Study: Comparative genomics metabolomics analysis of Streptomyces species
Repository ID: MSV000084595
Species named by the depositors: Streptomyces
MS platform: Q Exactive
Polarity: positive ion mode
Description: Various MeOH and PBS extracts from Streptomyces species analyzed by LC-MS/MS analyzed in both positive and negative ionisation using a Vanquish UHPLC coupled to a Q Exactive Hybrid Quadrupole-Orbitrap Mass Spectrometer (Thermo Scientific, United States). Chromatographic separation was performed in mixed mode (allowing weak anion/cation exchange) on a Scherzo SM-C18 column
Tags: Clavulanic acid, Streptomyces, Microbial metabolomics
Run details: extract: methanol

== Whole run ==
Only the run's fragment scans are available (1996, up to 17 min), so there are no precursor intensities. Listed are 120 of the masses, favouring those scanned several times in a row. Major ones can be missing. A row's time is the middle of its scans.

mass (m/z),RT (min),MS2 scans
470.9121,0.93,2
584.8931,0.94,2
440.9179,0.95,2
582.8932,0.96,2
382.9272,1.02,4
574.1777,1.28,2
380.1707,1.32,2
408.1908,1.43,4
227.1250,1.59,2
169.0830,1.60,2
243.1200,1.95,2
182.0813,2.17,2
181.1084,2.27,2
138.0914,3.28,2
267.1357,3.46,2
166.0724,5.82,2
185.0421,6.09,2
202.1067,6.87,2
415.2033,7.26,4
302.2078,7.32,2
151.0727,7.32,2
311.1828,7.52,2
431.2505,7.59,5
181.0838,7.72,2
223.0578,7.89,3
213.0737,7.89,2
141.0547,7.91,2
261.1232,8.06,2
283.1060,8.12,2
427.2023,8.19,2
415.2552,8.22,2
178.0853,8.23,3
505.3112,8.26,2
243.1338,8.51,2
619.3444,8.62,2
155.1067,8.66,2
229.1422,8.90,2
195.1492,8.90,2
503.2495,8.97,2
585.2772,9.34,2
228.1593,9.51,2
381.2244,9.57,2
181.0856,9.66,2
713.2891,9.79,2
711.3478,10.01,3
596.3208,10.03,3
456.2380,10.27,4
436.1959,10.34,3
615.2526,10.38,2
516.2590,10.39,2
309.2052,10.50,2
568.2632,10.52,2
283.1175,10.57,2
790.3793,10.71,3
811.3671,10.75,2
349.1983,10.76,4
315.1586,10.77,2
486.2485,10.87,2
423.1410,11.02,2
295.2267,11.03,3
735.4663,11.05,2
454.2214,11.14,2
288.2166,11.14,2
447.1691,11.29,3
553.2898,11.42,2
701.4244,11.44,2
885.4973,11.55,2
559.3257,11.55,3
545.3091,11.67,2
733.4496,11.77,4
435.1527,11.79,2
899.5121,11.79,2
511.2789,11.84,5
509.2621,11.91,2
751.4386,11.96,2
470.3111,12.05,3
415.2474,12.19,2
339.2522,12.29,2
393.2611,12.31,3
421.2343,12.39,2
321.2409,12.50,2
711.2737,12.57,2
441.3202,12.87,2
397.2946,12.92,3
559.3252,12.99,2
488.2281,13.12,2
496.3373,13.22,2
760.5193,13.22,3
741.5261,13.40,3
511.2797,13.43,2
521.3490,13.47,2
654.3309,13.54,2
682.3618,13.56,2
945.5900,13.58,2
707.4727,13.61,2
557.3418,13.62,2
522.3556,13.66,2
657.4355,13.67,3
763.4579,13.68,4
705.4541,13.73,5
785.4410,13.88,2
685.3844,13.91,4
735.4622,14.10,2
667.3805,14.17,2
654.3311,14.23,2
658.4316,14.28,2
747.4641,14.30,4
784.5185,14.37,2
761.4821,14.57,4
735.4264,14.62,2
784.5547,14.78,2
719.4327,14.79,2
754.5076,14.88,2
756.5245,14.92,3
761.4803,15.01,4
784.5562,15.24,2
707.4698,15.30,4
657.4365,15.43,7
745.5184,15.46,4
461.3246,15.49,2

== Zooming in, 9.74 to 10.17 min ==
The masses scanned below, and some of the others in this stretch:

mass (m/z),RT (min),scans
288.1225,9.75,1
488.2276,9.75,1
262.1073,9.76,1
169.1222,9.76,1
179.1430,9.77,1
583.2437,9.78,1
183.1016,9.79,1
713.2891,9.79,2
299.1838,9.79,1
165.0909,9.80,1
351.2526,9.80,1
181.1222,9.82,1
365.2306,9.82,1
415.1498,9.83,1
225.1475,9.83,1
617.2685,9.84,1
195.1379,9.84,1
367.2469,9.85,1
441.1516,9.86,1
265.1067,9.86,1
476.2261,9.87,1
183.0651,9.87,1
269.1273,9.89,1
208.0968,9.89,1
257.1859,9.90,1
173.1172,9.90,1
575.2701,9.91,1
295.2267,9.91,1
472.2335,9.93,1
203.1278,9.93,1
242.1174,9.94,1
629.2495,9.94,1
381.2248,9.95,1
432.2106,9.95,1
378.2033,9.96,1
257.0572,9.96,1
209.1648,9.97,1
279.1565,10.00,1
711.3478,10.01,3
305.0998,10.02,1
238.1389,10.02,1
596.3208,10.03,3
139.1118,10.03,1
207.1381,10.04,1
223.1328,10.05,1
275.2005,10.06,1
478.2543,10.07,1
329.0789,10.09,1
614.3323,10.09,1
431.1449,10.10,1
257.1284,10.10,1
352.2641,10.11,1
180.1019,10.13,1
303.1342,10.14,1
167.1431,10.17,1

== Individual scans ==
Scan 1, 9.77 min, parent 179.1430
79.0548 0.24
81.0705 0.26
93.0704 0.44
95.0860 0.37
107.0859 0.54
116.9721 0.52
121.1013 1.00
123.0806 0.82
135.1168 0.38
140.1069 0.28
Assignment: The ion is C12H19O+.
Peak formulas, by exact mass:
- 135.1168 C10H15+ loss of C2H4O
- 123.0806 C8H11O+ loss of C4H8
- 121.1013 C9H13+ loss of C3H6O
- 107.0859 C8H11+ loss of C4H8O
- 95.0860 C7H11+ loss of C5H8O
- 93.0704 C7H9+ loss of C5H10O
- 81.0705 C6H9+ loss of C6H10O
- 79.0548 C6H7+

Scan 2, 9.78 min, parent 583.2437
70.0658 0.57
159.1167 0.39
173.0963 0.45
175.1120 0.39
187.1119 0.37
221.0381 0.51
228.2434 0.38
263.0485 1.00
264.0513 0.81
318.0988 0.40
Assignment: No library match. No formula scored well. By mass alone: 159.1167 C12H15+, 70.0658 C4H8N+. Possible markers: 70.0658 (proline immonium).

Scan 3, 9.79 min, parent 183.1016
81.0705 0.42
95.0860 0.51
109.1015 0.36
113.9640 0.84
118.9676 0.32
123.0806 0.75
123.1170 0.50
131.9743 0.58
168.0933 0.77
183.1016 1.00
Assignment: Ion C10H15O3+, likely [M+H]+ of C10H14O3; structure open.
Peak formulas, by exact mass:
- 183.1016 C10H15O3+ (precursor)
- 123.0806 C8H11O+ loss of C2H4O2
- 109.1015 C8H13+ loss of C2H2O3
- 95.0860 C7H11+ loss of C3H4O3
- 81.0705 C6H9+

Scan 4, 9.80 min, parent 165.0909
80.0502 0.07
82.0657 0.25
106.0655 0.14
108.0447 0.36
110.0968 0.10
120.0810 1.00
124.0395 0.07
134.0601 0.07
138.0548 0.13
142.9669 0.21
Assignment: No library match. No formula scored well. By mass alone: 120.0810 C8H10N+, 108.0447 C6H6NO+, 106.0655 C7H8N+. Possible markers: 120.0810 (phenylalanine immonium).

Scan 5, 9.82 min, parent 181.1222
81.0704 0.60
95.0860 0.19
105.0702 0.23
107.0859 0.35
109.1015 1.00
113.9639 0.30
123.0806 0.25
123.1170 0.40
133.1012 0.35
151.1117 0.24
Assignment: The ion is C11H17O2+.
Peak formulas, by exact mass:
- 151.1117 C10H15O+ loss of CH2O
- 133.1012 C10H13+ loss of CH4O2
- 123.1170 C9H15+ loss of C2H2O2
- 123.0806 C8H11O+ loss of C3H6O
- 109.1015 C8H13+ loss of C3H4O2
- 107.0859 C8H11+ loss of C3H6O2
- 105.0702 C8H9+ loss of C3H8O2
- 95.0860 C7H11+ loss of C4H6O2
- 81.0704 C6H9+

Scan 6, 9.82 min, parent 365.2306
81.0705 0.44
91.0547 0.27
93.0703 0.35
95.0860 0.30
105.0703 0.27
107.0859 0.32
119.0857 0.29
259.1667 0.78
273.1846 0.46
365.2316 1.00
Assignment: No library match. Candidate ion formulas, none certain: C19H34NaO5+, score 0.16. By mass alone: 119.0857 C9H11+, 107.0859 C8H11+, 105.0703 C8H9+, 95.0860 C7H11+, 93.0703 C7H9+, 91.0547 C7H7+, 81.0705 C6H9+. Possible markers: 91.0547 (benzyl or tropylium).

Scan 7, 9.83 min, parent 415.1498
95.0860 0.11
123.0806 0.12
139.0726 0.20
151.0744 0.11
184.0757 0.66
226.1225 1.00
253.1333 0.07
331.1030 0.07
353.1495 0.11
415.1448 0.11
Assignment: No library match. Candidate ion formulas, none certain: C21H23N2O7+, score 0.65. Top candidate: [M+H]+ of C21H22N2O7. Assuming C21H23N2O7+: fragments: 353.1495 C20H21N2O4+, 253.1333 C16H17N2O+, 226.1225 C15H16NO+, 184.0757 C12H10NO+, 123.0806 C8H11O+, 95.0860 C7H11+.

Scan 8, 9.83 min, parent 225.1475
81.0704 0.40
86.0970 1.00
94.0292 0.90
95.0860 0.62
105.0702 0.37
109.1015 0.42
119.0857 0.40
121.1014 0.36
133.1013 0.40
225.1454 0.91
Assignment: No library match. No formula scored well. By mass alone: 133.1013 C10H13+, 121.1014 C9H13+, 119.0857 C9H11+, 109.1015 C8H13+, 105.0702 C8H9+, 95.0860 C7H11+, 86.0970 C5H12N+, 81.0704 C6H9+.

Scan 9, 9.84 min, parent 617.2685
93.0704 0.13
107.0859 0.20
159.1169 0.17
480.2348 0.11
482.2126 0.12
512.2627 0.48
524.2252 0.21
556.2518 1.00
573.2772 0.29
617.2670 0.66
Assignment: Ion C29H42N2NaO11+, likely [M+Na]+ of C29H42N2O11; structure open.
Peak formulas, by exact mass:
- 617.2670 C29H42N2NaO11+ (precursor)
- 556.2518 C28H39NNaO9+ loss of CH3NO2
- 524.2252 C27H35NNaO8+ loss of C2H7NO3
- 512.2627 C27H39NNaO7+
- 482.2126 C22H35NaO10+•
- 159.1169 C12H15+
- 107.0859 C8H11+
- 93.0704 C7H9+

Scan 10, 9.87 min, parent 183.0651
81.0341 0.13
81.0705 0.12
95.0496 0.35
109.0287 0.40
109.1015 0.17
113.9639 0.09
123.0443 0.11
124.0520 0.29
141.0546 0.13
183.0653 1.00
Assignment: Ion C9H11O4+, likely [M+H]+ of C9H10O4; structure open.
Peak formulas, by exact mass:
- 183.0653 C9H11O4+ (precursor)
- 141.0546 C7H9O3+ loss of C2H2O
- 124.0520 C7H8O2+•
- 123.0443 C7H7O2+ loss of C2H4O2
- 109.0287 C6H5O2+ loss of C3H6O2
- 95.0496 C6H7O+ loss of C3H4O3
- 81.0705 C6H9+
- 81.0341 C5H5O+

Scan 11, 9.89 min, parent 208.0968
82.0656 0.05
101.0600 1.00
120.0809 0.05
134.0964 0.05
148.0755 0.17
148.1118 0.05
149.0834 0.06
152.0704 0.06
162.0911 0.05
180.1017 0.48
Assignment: The ion is C11H14NO3+.
Peak formulas, by exact mass:
- 180.1017 C10H14NO2+ loss of CO
- 162.0911 C10H12NO+ loss of CH2O2
- 152.0704 C8H10NO2+ loss of C3H4O
- 148.0755 C9H10NO+ loss of C2H4O2
- 134.0964 C9H12N+ loss of C2H2O3
- 120.0809 C8H10N+ loss of C3H4O3
- 101.0600 C5H9O2+
- 82.0656 C5H8N+

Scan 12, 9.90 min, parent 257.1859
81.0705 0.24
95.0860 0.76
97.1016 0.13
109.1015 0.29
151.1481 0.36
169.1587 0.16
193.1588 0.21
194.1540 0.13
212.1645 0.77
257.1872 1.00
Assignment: Ion C13H25N2O3+, likely [M+H]+ of C13H24N2O3; structure open. Likely class: Carboxylic acids and derivatives.
Peak formulas, by exact mass:
- 257.1872 C13H25N2O3+ (precursor)
- 212.1645 C12H22NO2+ loss of CH3NO
- 194.1540 C12H20NO+ loss of CH5NO2
- 169.1587 C11H21O+ loss of C2H4N2O2
- 151.1481 C11H19+
- 109.1015 C8H13+
- 97.1016 C7H13+
- 95.0860 C7H11+
- 81.0705 C6H9+

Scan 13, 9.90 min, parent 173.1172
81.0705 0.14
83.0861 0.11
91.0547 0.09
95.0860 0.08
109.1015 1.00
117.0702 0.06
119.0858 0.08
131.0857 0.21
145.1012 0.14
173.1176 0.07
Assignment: Ion C9H17O3+, likely [M+H]+ of C9H16O3; structure open.
Possible structures for C9H16O3 [M+H]+ (probability):
- FA 9:1+1O, O=CCCCCCCCC(=O)O (7%)
- 8-oxo-nonanoic acid, CC(=O)CCCCCCC(=O)O (3%)
- something else (90%)
Peak formulas, by exact mass:
- 173.1176 C9H17O3+ (precursor)
- 119.0858 C9H11+ loss of 3 H2O
- 109.1015 C8H13+ loss of CH2O2 + H2O
- 95.0860 C7H11+ loss of C2H6O3
- 91.0547 C7H7+
- 83.0861 C6H11+ loss of C3H6O3
- 81.0705 C6H9+ loss of C3H8O3

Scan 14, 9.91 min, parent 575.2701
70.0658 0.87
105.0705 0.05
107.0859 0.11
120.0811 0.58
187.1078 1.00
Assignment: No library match. No formula scored well. By mass alone: 120.0811 C8H10N+, 107.0859 C8H11+, 70.0658 C4H8N+. Possible markers: 120.0811 (phenylalanine immonium), 70.0658 (proline immonium).

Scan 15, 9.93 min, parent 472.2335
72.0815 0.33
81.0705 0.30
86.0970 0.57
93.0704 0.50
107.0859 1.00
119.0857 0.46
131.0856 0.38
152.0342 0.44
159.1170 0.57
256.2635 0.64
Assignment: The ion is C26H34NO7+.
Peak formulas, by exact mass:
- 159.1170 C12H15+
- 152.0342 C7H6NO3+
- 131.0856 C10H11+
- 119.0857 C9H11+
- 107.0859 C8H11+
- 93.0704 C7H9+
- 86.0970 C5H12N+
- 81.0705 C6H9+
- 72.0815 C4H10N+

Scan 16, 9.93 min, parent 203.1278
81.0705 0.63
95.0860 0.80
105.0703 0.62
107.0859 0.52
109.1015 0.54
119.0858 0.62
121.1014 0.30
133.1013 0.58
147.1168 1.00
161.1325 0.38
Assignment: Ion C10H19O4+, likely [M+H]+ of C10H18O4; structure open.
Peak formulas, by exact mass:
- 121.1014 C9H13+
- 119.0858 C9H11+
- 109.1015 C8H13+ loss of C2H6O4
- 107.0859 C8H11+
- 105.0703 C8H9+
- 95.0860 C7H11+
- 81.0705 C6H9+

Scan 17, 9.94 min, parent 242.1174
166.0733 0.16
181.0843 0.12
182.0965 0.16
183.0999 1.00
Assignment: The ion is C15H16NO2+. This scan alone may not settle the call. Much of the strong signal is not assigned to this ion.

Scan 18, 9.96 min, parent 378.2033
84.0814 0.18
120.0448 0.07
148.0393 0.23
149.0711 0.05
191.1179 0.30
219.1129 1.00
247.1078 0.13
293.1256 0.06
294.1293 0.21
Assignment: Ion C19H28N3O5+, likely [M+H]+ of C19H27N3O5; structure open.
Peak formulas, by exact mass:
- 247.1078 C13H15N2O3+
- 219.1129 C12H15N2O2+
- 191.1179 C11H15N2O+
- 149.0711 C8H9N2O+
- 148.0393 C8H6NO2+
- 120.0448 C7H6NO+
- 84.0814 C5H10N+

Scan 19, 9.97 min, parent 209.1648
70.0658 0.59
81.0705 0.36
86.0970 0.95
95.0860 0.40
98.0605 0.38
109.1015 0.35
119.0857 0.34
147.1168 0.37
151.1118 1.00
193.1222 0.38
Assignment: Ion C12H21N2O+, likely [M+H]+ of C12H20N2O; structure open. This scan alone may not settle the call.
Possible structures for C12H20N2O [M+H]+ (probability):
- [4-[butyl(methyl)amino]-6-methyl-3-pyridinyl]methanol, CCCCN(C)c1cc(C)ncc1CO (9%)
- Cc1cc(N(C)CC(C)C)c(CO)cn1 (9%)
- something else (82%)
Peak formulas, by exact mass:
- 151.1118 C10H15O+ loss of C2H6N2
- 147.1168 C11H15+ loss of CH6N2O
- 119.0857 C9H11+ loss of C3H10N2O
- 109.1015 C8H13+
- 98.0605 C5H8NO+
- 95.0860 C7H11+
- 86.0970 C5H12N+
- 81.0705 C6H9+
- 70.0658 C4H8N+

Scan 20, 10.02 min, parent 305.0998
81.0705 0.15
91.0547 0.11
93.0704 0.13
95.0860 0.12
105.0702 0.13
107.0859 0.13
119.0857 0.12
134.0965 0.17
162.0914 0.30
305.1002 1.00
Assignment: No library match. No formula scored well. By mass alone: 134.0965 C9H12N+, 119.0857 C9H11+, 107.0859 C8H11+, 105.0702 C8H9+, 95.0860 C7H11+, 93.0704 C7H9+, 91.0547 C7H7+, 81.0705 C6H9+. Possible markers: 91.0547 (benzyl or tropylium).

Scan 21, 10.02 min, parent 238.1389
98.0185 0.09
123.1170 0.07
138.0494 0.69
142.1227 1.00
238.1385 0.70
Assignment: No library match. No formula scored well. By mass alone: 123.1170 C9H15+.

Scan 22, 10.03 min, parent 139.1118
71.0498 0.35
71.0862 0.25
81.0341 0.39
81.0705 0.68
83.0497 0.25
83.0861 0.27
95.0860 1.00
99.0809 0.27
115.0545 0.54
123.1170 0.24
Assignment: The ion is C9H15O+.
Peak formulas, by exact mass:
- 99.0809 C6H11O+ loss of C3H4
- 95.0860 C7H11+ loss of C2H4O
- 83.0861 C6H11+ loss of C3H4O
- 83.0497 C5H7O+ loss of C4H8
- 81.0705 C6H9+ loss of C3H6O
- 81.0341 C5H5O+ loss of C4H10
- 71.0862 C5H11+ loss of C4H4O
- 71.0498 C4H7O+ loss of C5H8

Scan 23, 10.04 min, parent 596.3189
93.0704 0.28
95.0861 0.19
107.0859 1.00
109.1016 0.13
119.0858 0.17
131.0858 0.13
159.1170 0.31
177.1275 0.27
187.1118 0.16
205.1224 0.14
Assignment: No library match. Candidate ion formulas, none certain: C29H46N3O10+, score 0.15. By mass alone: 159.1170 C12H15+, 131.0858 C10H11+, 119.0858 C9H11+, 109.1016 C8H13+, 107.0859 C8H11+, 95.0861 C7H11+, 93.0704 C7H9+.

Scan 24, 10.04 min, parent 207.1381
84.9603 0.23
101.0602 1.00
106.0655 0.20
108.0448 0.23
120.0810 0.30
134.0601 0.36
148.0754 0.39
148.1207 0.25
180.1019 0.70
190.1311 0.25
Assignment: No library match. No formula scored well. By mass alone: 101.0602 C5H9O2+.

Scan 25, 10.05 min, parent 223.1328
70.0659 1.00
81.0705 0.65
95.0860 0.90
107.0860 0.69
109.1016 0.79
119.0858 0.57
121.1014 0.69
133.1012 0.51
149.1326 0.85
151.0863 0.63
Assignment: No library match. No formula scored well. Precursor loses C2H2O3 to 149.1326. By mass alone: 149.1326 C11H17+, 133.1012 C10H13+, 121.1014 C9H13+, 119.0858 C9H11+, 109.1016 C8H13+, 107.0860 C8H11+, 95.0860 C7H11+, 81.0705 C6H9+.

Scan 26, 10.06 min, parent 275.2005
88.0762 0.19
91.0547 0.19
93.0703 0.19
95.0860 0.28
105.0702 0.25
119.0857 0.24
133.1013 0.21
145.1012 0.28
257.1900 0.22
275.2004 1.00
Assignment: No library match. No formula scored well. Precursor loses H2O to 257.1900. By mass alone: 145.1012 C11H13+, 133.1013 C10H13+, 119.0857 C9H11+, 105.0702 C8H9+, 95.0860 C7H11+, 93.0703 C7H9+, 91.0547 C7H7+. Possible markers: 91.0547 (benzyl or tropylium).

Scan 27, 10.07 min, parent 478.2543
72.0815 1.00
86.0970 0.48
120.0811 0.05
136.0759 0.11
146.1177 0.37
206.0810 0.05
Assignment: Tentative composition C24H36N3O7+. The call may need more than this one scan.
Peak formulas, by exact mass:
- 206.0810 C11H12NO3+
- 146.1177 C7H16NO2+
- 136.0759 C8H10NO+
- 120.0811 C8H10N+
- 86.0970 C5H12N+
- 72.0815 C4H10N+

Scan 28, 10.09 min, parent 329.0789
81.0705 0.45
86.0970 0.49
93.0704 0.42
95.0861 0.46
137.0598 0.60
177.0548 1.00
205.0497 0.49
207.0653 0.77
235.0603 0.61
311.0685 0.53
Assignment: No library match. No formula scored well. Precursor loses H2O to 311.0685. By mass alone: 95.0861 C7H11+, 93.0704 C7H9+, 86.0970 C5H12N+, 81.0705 C6H9+. Possible markers: 86.0970 (leucine or isoleucine immonium).

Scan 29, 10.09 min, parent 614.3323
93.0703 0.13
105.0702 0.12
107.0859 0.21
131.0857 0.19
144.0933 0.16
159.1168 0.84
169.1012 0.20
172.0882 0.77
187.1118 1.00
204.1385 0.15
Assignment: Tentative composition C34H48NO9+.
Peak formulas, by exact mass:
- 204.1385 C13H18NO+
- 187.1118 C13H15O+
- 172.0882 C12H12O+•
- 169.1012 C13H13+
- 159.1168 C12H15+
- 144.0933 C11H12+•
- 131.0857 C10H11+
- 107.0859 C8H11+
- 105.0702 C8H9+
- 93.0703 C7H9+

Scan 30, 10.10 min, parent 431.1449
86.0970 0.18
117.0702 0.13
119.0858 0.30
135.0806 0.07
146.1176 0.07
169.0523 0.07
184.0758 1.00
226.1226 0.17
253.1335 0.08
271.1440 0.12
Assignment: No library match. Candidate ion formulas, none certain: C21H23N2O8+, score 0.80. Top candidate: [M+H]+ of C21H22N2O8. Assuming C21H23N2O8+: fragments: 271.1440 C16H19N2O2+, 253.1335 C16H17N2O+, 226.1226 C15H16NO+, 184.0758 C12H10NO+, 146.1176 C7H16NO2+, 135.0806 C9H11O+, 119.0858 C9H11+, 117.0702 C9H9+, 86.0970 C5H12N+.

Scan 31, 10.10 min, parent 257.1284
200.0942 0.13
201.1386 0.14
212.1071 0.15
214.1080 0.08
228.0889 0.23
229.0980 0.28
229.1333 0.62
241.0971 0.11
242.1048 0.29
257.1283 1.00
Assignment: The ion is C15H17N2O2+.
Peak formulas, by exact mass:
- 257.1283 C15H17N2O2+ (precursor)
- 242.1048 C14H14N2O2+•
- 241.0971 C14H13N2O2+ loss of CH4
- 229.1333 C14H17N2O+ loss of CO
- 229.0980 C13H13N2O2+ loss of C2H4
- 228.0889 C13H12N2O2+•
- 212.1071 C14H14NO+ loss of CH3NO
- 201.1386 C13H17N2+ loss of C2O2
- 200.0942 C12H12N2O+•

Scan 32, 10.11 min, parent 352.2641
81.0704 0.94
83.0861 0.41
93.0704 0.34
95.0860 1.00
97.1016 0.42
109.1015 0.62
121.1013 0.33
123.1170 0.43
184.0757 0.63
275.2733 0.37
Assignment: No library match. Candidate ion formulas, none certain: C24H34NO+, score 0.64. Assuming C24H34NO+: fragments: 184.0757 C12H10NO+, 123.1170 C9H15+, 121.1013 C9H13+, 109.1015 C8H13+, 97.1016 C7H13+, 95.0860 C7H11+, 93.0704 C7H9+, 83.0861 C6H11+, 81.0704 C6H9+.

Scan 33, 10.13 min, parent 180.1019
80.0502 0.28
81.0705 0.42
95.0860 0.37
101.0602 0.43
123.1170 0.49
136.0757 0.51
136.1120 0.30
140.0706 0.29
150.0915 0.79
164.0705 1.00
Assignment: The ion is C10H14NO2+.
Peak formulas, by exact mass:
- 164.0705 C9H10NO2+ loss of CH4
- 150.0915 C9H12NO+ loss of CH2O
- 140.0706 C7H10NO2+ loss of C3H4
- 136.1120 C9H14N+ loss of CO2
- 136.0757 C8H10NO+ loss of C2H4O
- 101.0602 C5H9O2+ loss of C5H5N
- 95.0860 C7H11+ loss of C3H3NO2
- 81.0705 C6H9+ loss of C4H5NO2
- 80.0502 C5H6N+

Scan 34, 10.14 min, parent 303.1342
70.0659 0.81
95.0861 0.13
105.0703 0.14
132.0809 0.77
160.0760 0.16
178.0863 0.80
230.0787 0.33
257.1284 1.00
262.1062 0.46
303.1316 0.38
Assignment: The ion is C16H19N2O4+. Likely class: Carboxylic acids and derivatives.
Peak formulas, by exact mass:
- 303.1316 C16H19N2O4+ (precursor)
- 257.1284 C15H17N2O2+ loss of CH2O2
- 178.0863 C10H12NO2+
- 160.0760 C10H10NO+
- 132.0809 C9H10N+
- 105.0703 C8H9+
- 95.0861 C7H11+
- 70.0659 C4H8N+

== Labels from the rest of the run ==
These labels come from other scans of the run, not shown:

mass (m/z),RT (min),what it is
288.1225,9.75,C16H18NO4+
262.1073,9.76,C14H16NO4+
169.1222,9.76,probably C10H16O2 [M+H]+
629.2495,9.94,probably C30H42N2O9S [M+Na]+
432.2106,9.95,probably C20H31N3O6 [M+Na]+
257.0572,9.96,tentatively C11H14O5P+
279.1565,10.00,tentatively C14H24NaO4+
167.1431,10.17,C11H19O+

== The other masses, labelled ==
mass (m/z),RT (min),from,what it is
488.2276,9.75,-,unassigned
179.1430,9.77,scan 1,C12H19O+
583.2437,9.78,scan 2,unassigned
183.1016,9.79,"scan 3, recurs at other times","probably C10H14O3 [M+H]+ (perhaps background, or a peak's tail)"
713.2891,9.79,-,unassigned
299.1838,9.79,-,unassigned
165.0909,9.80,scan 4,unassigned
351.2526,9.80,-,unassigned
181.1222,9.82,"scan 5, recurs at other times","C11H17O2+ (perhaps background, or a peak's tail)"
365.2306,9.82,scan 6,unassigned
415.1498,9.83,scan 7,unassigned
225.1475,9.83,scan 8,unassigned
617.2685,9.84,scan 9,probably C29H42N2O11 [M+Na]+
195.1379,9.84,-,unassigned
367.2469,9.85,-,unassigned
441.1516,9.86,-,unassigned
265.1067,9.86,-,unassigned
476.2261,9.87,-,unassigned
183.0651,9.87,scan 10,probably C9H10O4 [M+H]+
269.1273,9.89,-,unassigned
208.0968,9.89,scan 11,C11H14NO3+
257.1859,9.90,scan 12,probably C13H24N2O3 [M+H]+
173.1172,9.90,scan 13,probably C9H16O3 [M+H]+
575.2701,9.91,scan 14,unassigned
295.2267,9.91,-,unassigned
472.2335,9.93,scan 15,C26H34NO7+
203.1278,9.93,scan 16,probably C10H18O4 [M+H]+
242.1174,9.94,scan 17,probably C15H16NO2+ (the spectrum may be mixed)
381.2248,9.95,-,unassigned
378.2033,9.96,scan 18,probably C19H27N3O5 [M+H]+
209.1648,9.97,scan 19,probably C12H20N2O [M+H]+
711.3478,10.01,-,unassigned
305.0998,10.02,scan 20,unassigned
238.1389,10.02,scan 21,unassigned
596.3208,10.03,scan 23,unassigned
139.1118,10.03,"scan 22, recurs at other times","C9H15O+ (perhaps background, or a peak's tail)"
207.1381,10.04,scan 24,unassigned
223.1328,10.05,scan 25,unassigned
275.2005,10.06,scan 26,unassigned
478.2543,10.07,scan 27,tentatively C24H36N3O7+
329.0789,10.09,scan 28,unassigned
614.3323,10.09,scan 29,tentatively C34H48NO9+
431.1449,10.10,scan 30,unassigned
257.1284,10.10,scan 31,C15H17N2O2+
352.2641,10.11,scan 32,unassigned
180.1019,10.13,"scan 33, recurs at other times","C10H14NO2+ (perhaps background, or a peak's tail)"
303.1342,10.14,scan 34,C16H19N2O4+